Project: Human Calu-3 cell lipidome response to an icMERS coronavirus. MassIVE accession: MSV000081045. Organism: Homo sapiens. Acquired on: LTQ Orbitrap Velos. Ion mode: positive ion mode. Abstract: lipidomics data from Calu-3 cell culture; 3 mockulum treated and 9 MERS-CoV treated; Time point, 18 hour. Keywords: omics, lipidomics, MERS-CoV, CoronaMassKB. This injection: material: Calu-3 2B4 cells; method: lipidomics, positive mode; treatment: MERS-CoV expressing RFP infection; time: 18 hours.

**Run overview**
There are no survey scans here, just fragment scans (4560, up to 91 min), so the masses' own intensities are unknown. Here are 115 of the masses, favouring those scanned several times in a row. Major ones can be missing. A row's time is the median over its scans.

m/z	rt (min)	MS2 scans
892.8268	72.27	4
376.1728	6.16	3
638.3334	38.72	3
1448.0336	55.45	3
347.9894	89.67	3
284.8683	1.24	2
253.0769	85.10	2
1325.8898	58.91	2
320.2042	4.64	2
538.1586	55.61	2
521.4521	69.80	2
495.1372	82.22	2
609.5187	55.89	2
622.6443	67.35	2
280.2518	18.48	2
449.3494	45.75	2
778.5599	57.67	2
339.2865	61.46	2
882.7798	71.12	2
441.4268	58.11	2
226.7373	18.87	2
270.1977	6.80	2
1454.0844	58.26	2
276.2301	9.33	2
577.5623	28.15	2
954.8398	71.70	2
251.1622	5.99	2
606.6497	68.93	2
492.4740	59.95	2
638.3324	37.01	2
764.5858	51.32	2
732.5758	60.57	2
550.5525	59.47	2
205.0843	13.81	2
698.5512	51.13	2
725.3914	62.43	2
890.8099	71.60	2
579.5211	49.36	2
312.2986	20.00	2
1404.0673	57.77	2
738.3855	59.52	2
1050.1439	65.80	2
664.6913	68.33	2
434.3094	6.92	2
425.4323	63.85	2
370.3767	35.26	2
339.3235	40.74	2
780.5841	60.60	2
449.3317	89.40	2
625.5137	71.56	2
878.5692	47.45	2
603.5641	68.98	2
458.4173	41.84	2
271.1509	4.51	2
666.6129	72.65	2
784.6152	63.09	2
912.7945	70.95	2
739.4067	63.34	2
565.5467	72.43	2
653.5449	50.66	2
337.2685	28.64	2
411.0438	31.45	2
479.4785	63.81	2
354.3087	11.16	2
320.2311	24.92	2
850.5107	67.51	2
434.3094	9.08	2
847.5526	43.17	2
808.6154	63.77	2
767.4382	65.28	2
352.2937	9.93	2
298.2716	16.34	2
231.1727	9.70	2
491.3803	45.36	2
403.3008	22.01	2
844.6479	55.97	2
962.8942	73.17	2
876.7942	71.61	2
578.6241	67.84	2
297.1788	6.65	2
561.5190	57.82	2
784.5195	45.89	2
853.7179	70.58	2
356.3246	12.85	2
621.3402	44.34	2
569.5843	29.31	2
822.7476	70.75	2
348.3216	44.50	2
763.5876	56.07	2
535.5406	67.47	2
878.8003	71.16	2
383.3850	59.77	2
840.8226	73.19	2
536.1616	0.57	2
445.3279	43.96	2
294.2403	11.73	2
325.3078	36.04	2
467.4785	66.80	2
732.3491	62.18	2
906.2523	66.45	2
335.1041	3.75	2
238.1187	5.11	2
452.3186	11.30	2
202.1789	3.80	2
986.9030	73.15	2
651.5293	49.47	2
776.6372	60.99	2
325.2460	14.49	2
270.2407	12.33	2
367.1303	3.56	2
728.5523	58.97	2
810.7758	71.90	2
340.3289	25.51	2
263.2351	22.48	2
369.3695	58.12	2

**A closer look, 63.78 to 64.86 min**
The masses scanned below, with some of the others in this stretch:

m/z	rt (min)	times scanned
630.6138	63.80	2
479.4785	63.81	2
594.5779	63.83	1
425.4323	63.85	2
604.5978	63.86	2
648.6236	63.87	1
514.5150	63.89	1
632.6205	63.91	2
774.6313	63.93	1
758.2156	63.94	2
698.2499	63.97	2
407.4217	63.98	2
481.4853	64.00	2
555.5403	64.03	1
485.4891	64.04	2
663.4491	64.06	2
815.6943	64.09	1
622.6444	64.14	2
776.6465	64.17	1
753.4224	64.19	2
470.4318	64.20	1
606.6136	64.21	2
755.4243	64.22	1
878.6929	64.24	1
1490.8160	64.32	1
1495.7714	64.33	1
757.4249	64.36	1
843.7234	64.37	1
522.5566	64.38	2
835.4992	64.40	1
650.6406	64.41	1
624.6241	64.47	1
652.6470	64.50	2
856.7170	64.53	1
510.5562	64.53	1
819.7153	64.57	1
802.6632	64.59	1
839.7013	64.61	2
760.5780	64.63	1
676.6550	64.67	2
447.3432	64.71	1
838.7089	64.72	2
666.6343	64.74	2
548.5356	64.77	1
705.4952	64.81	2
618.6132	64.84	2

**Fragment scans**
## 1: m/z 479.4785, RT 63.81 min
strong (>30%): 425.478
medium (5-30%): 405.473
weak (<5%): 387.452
Ion formula probably C32H63O2+. A better scan would help confirm this. Some main peaks are unassigned, so the spectrum may be mixed.

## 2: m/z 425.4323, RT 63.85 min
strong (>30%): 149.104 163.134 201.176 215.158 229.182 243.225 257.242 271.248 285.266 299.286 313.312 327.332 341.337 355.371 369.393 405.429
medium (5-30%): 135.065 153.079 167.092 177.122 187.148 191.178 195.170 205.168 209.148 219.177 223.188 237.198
Ion formula probably C28H57O2+. Some main peaks are unassigned, so the spectrum may be mixed.

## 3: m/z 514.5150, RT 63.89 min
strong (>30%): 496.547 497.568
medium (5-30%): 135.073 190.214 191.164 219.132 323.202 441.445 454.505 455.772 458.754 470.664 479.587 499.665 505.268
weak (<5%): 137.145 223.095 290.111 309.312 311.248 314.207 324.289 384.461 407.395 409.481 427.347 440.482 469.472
Ion formula probably C32H68NO3+. A better scan would help confirm this.

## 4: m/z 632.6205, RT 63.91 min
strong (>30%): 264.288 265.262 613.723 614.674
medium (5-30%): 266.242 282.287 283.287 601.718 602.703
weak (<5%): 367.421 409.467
Ion formula probably C42H80NO2+. What was isolated is the M+2 isotope of that ion.

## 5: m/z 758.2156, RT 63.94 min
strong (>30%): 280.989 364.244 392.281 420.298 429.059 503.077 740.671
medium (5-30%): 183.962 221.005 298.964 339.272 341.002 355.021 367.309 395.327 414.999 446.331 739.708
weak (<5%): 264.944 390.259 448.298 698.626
Reads as siloxane background ion. A better scan would help confirm this.

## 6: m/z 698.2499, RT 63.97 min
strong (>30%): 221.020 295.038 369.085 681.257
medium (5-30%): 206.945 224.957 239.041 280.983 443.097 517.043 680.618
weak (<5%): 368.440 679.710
Reads as siloxane background ion. A better scan would help confirm this.

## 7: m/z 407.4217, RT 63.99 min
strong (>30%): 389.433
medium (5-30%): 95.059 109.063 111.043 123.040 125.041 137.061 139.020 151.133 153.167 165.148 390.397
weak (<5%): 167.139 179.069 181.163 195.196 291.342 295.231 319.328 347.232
The ion is C28H55O+. A better scan would help confirm this. Some main peaks are unassigned, so the spectrum may be mixed.

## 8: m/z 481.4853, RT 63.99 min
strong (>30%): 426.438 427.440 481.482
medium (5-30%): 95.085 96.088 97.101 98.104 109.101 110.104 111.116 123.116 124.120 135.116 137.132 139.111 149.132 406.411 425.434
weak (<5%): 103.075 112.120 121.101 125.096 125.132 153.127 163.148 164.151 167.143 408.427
Fragments with one fitting formula: 149.132 C11H17+, 139.111 C9H15O+, 137.132 C10H17+, 135.116 C10H15+, 123.116 C9H15+, 111.116 C8H15+, 109.101 C8H13+, 97.101 C7H13+, 95.085 C7H11+.

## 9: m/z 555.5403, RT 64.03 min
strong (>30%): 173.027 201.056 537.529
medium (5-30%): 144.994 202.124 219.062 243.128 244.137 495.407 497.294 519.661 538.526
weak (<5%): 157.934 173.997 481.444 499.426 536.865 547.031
Ion formula probably C34H71N2O3+. A better scan would help confirm this.

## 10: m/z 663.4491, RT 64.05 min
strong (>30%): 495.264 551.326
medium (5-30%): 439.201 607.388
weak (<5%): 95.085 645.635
Likely Tris(2,4-di-tert-butylphenyl)phosphate, CC(C)(C)c1ccc(OP(=O)(Oc2ccc(C(C)(C)C)cc2C(C)(C)C)Oc2ccc(C(C)(C)C)cc2C(C)(C)C)c(C(C)(C)C)c1 or a close isomer (C42H63O4P, [M+H]+).
Annotated peaks: 439.201: C26H32O4P+; 495.264: C30H40O4P+; 551.326: C34H48O4P+; 607.388: C38H56O4P+ (C4H8 lost)
Structure candidates for C42H63O4P [M+H]+, most likely first: Tris(2,4-di-tert-butylphenyl)phosphate, CC(C)(C)c1ccc(OP(=O)(Oc2ccc(C(C)(C)C)cc2C(C)(C)C)Oc2ccc(C(C)(C)C)cc2C(C)(C)C)c(C(C)(C)C)c1 (40%); tris(3,5-ditert-butylphenyl) phosphate, CC(C)(C)c1cc(OP(=O)(Oc2cc(C(C)(C)C)cc(C(C)(C)C)c2)Oc2cc(C(C)(C)C)cc(C(C)(C)C)c2)cc(C(C)(C)C)c1 (4%); not listed (56%)

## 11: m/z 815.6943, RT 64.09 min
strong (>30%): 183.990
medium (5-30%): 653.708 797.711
Probably SM 42:1;O2, C47H95N2O6P, as [M+H]+.
Annotated peaks: 183.990: C7H5O4P+•

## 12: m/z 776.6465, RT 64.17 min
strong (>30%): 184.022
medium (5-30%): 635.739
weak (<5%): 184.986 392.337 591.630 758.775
Ion formula probably C44H91NO7P+. A better scan would help confirm this.

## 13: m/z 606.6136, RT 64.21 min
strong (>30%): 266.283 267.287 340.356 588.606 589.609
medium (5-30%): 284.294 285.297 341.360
Likely formula C40H79NO2 ([M+H]+, ion C40H80NO2+).
Annotated peaks: 266.283: C18H36N+; 284.294: C18H38NO+; 340.356: C22H46NO+; 588.606: C40H78NO+ (H2O lost)

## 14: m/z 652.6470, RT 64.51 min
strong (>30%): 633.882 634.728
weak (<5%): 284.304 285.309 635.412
Reads as inorganic or metal-containing ion.

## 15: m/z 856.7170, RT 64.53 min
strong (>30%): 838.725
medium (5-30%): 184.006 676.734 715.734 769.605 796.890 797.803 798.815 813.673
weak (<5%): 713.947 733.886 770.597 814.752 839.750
Ion formula probably C50H98NO9+. A better scan would help confirm this. Some main peaks are unassigned, so the spectrum may be mixed.

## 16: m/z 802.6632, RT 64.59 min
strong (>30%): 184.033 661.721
Ion formula probably C46H93NO7P+. A better scan would help confirm this.

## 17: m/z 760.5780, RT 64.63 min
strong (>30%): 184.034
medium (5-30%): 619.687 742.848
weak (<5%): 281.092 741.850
Ion formula probably C42H83NO8P+. A better scan would help confirm this.

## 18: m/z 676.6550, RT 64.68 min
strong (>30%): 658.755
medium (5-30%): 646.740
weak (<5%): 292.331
Reads as inorganic or metal-containing ion.

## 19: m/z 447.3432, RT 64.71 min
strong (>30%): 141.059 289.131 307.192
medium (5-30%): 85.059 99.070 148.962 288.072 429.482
Ion formula probably C28H47O4+. A better scan would help confirm this. Some main peaks are unassigned, so the spectrum may be mixed.

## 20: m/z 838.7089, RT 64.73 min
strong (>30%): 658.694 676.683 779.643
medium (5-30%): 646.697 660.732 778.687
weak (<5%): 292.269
The ion is C50H96NO8+. Likely class: Sphingolipids. A better scan would help confirm this.
Annotated peaks: 676.683: C49H88+•; 778.687: C48H92NO6+ (C2H4O2 lost)

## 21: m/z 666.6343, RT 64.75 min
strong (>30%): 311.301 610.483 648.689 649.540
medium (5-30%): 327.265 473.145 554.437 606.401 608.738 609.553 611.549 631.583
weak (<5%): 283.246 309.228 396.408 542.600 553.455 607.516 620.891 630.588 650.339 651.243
Ion formula probably C42H84NO4+. Some main peaks are unassigned, so the spectrum may be mixed.

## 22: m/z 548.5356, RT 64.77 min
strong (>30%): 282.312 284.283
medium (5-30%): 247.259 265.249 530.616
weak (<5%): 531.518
The ion is C36H70NO2+. A better scan would help confirm this. Some main peaks are unassigned, so the spectrum may be mixed.

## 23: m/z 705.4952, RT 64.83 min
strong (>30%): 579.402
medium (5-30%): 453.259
Ion formula probably C45H70O4P+. A better scan would help confirm this. Some main peaks are unassigned, so the spectrum may be mixed.

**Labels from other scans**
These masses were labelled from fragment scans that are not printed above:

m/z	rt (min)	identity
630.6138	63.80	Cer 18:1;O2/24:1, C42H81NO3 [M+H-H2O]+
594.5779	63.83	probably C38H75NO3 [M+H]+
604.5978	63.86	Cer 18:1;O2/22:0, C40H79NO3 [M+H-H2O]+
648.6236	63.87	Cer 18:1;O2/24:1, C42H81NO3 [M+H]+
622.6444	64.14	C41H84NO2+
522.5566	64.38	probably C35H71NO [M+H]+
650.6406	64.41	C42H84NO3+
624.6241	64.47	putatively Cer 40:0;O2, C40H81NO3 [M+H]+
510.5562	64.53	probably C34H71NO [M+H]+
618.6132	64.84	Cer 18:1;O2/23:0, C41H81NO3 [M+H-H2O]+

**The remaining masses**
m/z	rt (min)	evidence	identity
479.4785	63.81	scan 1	tentatively C32H63O2+ (the spectrum may be mixed)
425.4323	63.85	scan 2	tentatively C28H57O2+ (the spectrum may be mixed)
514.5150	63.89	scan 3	tentatively C32H68NO3+
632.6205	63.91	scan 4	perhaps an isotope peak of C42H80NO2+
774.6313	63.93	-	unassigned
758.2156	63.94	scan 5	probably a siloxane background ion
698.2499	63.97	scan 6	probably a siloxane background ion
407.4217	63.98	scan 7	probably C28H55O+ (the spectrum may be mixed)
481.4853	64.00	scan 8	unassigned
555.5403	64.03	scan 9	tentatively C34H71N2O3+
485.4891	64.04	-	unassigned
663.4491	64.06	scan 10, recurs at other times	likely Tris(2,4-di-tert-butylphenyl)phosphate or an isomer, C42H63O4P [M+H]+, usually a lab contaminant (perhaps background, or a peak's tail)
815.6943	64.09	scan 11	likely SM 42:1;O2, C47H95N2O6P [M+H]+
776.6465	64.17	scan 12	tentatively C44H91NO7P+
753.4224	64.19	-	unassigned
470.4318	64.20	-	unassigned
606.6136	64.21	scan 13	probably C40H79NO2 [M+H]+
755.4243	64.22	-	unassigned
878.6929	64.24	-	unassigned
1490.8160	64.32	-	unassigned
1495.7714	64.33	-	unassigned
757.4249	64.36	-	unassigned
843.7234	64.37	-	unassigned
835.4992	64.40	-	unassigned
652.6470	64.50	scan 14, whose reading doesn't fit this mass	unassigned
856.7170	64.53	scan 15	tentatively C50H98NO9+ (the spectrum may be mixed)
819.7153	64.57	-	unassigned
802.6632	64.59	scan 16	tentatively C46H93NO7P+
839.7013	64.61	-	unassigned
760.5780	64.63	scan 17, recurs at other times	tentatively C42H83NO8P+ (perhaps background, or a peak's tail)
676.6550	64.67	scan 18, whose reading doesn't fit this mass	unassigned
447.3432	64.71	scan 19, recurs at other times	tentatively C28H47O4+ (the spectrum may be mixed) (perhaps background, or a peak's tail)
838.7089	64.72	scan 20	probably C50H96NO8+
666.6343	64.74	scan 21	tentatively C42H84NO4+ (the spectrum may be mixed)
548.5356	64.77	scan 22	probably C36H70NO2+ (the spectrum may be mixed)
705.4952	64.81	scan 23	tentatively C45H70O4P+ (the spectrum may be mixed)